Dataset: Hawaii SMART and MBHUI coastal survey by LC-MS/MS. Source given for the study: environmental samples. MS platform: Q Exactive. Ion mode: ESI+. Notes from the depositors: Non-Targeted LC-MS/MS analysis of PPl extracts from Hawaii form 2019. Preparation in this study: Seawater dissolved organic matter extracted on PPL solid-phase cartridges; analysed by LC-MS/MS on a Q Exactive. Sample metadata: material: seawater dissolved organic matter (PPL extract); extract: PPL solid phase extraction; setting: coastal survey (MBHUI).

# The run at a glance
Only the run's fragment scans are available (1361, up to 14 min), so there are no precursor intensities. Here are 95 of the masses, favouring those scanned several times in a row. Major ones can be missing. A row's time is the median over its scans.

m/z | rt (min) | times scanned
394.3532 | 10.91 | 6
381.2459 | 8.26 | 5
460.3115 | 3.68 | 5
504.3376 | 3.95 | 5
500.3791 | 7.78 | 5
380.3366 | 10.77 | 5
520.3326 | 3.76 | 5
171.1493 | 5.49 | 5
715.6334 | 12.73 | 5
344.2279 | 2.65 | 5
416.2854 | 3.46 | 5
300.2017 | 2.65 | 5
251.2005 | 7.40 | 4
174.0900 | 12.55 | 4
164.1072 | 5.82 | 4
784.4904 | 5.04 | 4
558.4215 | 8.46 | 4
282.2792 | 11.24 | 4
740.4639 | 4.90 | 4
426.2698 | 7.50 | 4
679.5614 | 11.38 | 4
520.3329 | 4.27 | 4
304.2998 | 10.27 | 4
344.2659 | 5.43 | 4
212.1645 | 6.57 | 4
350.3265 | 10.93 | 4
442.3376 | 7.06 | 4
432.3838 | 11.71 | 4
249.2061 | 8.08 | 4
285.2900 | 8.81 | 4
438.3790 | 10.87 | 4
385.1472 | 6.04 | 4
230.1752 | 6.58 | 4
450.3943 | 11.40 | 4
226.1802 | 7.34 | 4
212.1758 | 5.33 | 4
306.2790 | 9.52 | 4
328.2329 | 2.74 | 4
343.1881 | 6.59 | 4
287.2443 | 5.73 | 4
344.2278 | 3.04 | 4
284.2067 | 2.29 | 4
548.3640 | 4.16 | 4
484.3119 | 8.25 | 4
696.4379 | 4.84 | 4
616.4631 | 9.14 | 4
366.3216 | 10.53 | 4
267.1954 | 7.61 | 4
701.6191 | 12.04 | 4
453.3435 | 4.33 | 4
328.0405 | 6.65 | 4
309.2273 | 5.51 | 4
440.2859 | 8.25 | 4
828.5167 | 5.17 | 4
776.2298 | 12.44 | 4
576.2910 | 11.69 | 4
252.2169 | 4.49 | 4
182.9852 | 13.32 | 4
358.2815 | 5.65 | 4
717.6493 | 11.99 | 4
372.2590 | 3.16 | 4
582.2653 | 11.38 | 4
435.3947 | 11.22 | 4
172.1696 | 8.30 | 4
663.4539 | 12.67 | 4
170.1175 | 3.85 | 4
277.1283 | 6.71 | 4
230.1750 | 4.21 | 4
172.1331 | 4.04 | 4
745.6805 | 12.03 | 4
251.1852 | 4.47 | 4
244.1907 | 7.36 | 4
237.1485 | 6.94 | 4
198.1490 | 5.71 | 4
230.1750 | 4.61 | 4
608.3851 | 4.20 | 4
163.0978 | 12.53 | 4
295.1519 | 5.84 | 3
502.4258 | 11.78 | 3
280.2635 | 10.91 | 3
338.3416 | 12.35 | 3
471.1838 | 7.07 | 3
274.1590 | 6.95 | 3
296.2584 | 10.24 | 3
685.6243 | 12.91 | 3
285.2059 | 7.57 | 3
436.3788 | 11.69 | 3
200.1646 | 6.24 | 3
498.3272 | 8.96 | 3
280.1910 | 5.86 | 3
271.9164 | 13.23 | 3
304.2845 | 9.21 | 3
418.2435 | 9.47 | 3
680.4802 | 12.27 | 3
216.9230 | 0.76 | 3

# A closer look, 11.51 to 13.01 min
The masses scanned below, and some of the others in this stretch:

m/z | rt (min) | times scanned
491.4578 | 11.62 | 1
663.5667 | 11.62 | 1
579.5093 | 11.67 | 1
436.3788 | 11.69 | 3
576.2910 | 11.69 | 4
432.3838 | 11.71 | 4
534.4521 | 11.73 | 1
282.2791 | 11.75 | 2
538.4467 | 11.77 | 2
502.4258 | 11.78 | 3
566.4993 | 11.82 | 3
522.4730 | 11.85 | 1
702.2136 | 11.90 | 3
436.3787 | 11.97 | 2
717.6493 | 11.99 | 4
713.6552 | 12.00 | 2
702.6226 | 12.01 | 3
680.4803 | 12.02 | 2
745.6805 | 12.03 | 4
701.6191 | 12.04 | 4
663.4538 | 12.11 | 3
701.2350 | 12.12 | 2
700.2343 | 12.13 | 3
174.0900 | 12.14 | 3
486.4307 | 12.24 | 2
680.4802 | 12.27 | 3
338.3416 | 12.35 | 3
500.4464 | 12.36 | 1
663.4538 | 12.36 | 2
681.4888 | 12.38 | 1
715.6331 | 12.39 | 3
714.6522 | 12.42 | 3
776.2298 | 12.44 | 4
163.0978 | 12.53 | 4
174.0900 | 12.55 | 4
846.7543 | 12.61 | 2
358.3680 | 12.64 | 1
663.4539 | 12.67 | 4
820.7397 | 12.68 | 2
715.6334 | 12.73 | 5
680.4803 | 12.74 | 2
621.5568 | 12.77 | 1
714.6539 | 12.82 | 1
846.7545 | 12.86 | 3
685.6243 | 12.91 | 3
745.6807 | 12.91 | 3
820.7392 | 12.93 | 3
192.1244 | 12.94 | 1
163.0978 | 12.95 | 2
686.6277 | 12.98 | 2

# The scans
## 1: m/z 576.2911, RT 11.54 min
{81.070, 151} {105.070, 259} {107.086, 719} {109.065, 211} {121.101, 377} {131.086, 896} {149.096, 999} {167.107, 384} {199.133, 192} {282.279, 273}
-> Small ions: 149.096 C10H13O+, 131.086 C10H11+, 121.101 C9H13+, 109.065 C7H9O+, 107.086 C8H11+, 105.070 C8H9+, 81.070 C6H9+.

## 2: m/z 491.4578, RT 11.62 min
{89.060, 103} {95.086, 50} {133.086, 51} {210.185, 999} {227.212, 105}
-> Ion formula C31H59N2O2+; adduct and structure open.
Assigned peaks:
- 227.212: C13H27N2O+
- 210.185: C13H24NO+
- 95.086: C7H11+

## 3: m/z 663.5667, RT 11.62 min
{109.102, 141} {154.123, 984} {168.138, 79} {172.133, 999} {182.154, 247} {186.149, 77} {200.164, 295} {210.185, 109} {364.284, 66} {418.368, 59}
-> Small ions: 154.123 C9H16NO+, 109.102 C8H13+.

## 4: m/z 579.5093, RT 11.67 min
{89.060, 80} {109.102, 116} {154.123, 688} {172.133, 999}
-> Candidate ion formulas, none certain: C35H67N2O4+ 0.72. If C35H67N2O4+: assigned ions: 172.133 C9H18NO2+, 154.123 C9H16NO+, 109.102 C8H13+.

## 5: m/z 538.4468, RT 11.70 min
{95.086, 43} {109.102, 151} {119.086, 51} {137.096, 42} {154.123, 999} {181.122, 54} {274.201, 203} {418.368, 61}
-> Ion C32H60NO5+, likely [M+H]+ of C32H59NO5; structure open.
Structure candidates for C32H59NO5 [M+H]+, most likely first:
- CCCCCCCCC=CCCCCCCCC(=O)NCC1(CC(=O)OCCOCCOC)CCCCC1 (in silico): 0.16
- none of these: 0.84
Assigned peaks:
- 418.368: C27H48NO2+
- 181.122: C11H17O2+
- 154.123: C9H16NO+
- 137.096: C9H13O+
- 119.086: C9H11+
- 109.102: C8H13+
- 95.086: C7H11+

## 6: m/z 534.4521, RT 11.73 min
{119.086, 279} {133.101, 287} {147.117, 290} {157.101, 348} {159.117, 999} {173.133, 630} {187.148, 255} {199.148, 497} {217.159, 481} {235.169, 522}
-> Ion C33H60NO4+, likely [M+NH4]+ of C33H56O4; structure open.
Assigned peaks:
- 235.169: C15H23O2+
- 217.159: C15H21O+
- 199.148: C15H19+
- 187.148: C14H19+
- 173.133: C13H17+
- 159.117: C12H15+
- 157.101: C12H13+
- 147.117: C11H15+
- 133.101: C10H13+
- 119.086: C9H11+

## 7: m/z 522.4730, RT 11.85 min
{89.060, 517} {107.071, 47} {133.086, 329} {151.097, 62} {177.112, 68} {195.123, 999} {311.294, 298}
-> Ion formula probably C29H64NO6+.
Assigned peaks:
- 195.123: C8H19O5+
- 151.097: C6H15O4+
- 107.071: C4H11O3+

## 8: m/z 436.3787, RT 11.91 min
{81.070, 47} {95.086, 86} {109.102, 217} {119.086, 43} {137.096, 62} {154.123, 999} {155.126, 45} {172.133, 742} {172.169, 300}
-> Ion C27H50NO3+, likely [M+H]+ of C27H49NO3; structure open.
Assigned peaks:
- 172.169: C10H22NO+
- 172.133: C9H18NO2+
- 154.123: C9H16NO+
- 137.096: C9H13O+
- 119.086: C9H11+
- 109.102: C8H13+
- 95.086: C7H11+
- 81.070: C6H9+

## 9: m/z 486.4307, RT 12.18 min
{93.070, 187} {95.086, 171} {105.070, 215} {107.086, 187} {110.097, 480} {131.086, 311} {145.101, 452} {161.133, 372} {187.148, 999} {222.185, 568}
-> Ion formula C32H56NO2+; adduct and structure open.
Assigned peaks:
- 222.185: C14H24NO+
- 187.148: C14H19+
- 161.133: C12H17+
- 145.101: C11H13+
- 131.086: C10H11+
- 110.097: C7H12N+
- 107.086: C8H11+
- 105.070: C8H9+
- 95.086: C7H11+
- 93.070: C7H9+

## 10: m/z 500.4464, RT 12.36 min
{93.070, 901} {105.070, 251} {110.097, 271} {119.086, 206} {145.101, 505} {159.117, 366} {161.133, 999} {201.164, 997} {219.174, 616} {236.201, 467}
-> Ion formula C33H58NO2+; adduct and structure open.
Assigned peaks:
- 236.201: C15H26NO+
- 219.174: C15H23O+
- 201.164: C15H21+
- 161.133: C12H17+
- 159.117: C12H15+
- 145.101: C11H13+
- 119.086: C9H11+
- 110.097: C7H12N+
- 105.070: C8H9+
- 93.070: C7H9+

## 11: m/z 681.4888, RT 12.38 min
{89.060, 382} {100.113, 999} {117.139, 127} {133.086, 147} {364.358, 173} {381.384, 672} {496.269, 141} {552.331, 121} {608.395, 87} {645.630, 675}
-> Small ions: 117.139 C6H17N2+, 100.113 C6H14N+, 89.060 C4H9O2+. Commonly read as 89.060 (polyethylene glycol unit), though other structures fit.

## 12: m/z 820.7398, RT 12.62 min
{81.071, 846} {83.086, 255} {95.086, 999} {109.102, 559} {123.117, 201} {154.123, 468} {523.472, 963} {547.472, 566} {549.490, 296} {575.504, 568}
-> Ion formula C51H98NO6+; adduct and structure open. Class: Glycerolipids.
Assigned peaks:
- 575.504: C37H67O4+
- 549.490: C35H65O4+
- 547.472: C35H63O4+
- 154.123: C9H16NO+
- 123.117: C9H15+
- 109.102: C8H13+
- 95.086: C7H11+
- 83.086: C6H11+
- 81.071: C6H9+

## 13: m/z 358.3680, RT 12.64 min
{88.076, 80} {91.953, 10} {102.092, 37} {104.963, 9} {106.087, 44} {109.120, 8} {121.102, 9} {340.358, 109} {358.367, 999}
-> Ion formula C22H48NO2+; adduct and structure open.
Assigned peaks:
- 358.367: C22H48NO2+ precursor
- 340.358: C22H46NO+
- 121.102: C9H13+

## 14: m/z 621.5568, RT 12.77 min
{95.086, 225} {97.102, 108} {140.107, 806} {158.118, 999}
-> Formula only (level 4): ion C38H73N2O4+; adduct uncertain.
Assigned peaks:
- 158.118: C8H16NO2+
- 140.107: C8H14NO+
- 97.102: C7H13+
- 95.086: C7H11+

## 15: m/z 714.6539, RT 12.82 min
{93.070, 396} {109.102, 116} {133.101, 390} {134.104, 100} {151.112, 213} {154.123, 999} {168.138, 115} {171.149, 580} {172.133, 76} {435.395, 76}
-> Small ions: 154.123 C9H16NO+, 151.112 C10H15O+, 133.101 C10H13+, 109.102 C8H13+, 93.070 C7H9+.

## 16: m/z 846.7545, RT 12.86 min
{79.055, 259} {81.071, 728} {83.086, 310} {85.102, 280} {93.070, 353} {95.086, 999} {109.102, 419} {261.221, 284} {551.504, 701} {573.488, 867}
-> [M+NH4]+ of TG 50:3, C53H96O6 (rule-based lipid annotation).
Assigned peaks:
- 573.488: C37H65O4+
- 551.504: C35H67O4+
- 261.221: C18H29O+
- 109.102: C8H13+
- 95.086: C7H11+
- 93.070: C7H9+
- 85.102: C6H13+
- 83.086: C6H11+
- 81.071: C6H9+
- 79.055: C6H7+

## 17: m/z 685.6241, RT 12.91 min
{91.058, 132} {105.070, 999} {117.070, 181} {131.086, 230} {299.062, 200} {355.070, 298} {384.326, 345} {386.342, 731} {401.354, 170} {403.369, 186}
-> Ion C44H81N2O3+, likely [M+H]+ of C44H80N2O3; structure open.

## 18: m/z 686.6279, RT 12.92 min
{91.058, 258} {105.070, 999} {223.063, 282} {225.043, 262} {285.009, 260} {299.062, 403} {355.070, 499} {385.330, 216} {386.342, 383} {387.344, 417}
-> Small ions: 105.070 C8H9+.

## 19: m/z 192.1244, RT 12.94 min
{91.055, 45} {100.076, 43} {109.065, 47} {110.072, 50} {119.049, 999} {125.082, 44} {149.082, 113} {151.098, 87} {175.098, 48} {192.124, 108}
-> Ion formula probably C9H14N5+. Some main peaks are unassigned, so the spectrum may be mixed.

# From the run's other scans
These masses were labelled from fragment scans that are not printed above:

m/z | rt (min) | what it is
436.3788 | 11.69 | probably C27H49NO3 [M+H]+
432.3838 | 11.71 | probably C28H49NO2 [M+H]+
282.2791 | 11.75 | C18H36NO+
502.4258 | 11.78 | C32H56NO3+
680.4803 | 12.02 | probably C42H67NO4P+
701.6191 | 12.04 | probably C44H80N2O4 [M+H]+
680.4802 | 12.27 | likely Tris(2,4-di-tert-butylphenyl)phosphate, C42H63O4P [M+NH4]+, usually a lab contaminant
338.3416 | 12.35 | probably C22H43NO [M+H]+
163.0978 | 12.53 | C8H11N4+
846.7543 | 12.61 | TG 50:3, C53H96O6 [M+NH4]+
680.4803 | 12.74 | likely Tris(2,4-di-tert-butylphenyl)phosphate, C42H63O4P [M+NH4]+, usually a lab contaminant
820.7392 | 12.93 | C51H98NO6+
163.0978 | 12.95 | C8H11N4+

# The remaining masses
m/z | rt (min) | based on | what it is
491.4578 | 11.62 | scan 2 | C31H59N2O2+
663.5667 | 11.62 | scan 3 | unassigned
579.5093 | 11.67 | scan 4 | unassigned
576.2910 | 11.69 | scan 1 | unassigned
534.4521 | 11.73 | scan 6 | probably C33H56O4 [M+NH4]+
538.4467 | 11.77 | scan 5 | probably C32H59NO5 [M+H]+
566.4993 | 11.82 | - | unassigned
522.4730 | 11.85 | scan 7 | tentatively C29H64NO6+
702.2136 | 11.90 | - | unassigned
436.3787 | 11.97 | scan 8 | probably C27H49NO3 [M+H]+
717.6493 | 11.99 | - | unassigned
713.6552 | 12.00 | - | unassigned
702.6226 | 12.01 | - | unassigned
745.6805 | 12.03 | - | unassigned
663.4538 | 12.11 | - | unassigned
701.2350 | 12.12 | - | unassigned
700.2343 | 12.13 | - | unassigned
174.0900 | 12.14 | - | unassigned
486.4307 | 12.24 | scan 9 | C32H56NO2+
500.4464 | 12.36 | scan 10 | C33H58NO2+
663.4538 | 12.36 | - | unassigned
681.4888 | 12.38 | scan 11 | unassigned
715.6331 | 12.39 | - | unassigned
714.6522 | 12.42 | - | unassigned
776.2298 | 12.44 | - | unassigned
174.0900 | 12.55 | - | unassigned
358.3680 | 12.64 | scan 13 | C22H48NO2+
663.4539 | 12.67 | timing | probably [M+H]+ of the molecule that gives 680.4803 (likely Tris(2,4-di-tert-butylphenyl)phosphate), usually a lab contaminant
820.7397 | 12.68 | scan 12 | C51H98NO6+
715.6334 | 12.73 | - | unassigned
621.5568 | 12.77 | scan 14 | C38H73N2O4+
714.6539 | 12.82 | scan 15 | unassigned
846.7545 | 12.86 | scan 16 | TG 50:3, C53H96O6 [M+NH4]+
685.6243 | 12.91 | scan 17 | probably C44H80N2O3 [M+H]+
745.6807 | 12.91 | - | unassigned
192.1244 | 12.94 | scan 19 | tentatively C9H14N5+ (the spectrum may be mixed)
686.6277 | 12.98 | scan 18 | unassigned

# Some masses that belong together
- At 12.74 min, 2 masses probably come from one molecule, likely Tris(2,4-di-tert-butylphenyl)phosphate (C42H63O4P), usually a lab contaminant: 680.4803 [M+NH4]+ and 663.4539 [M+H]+.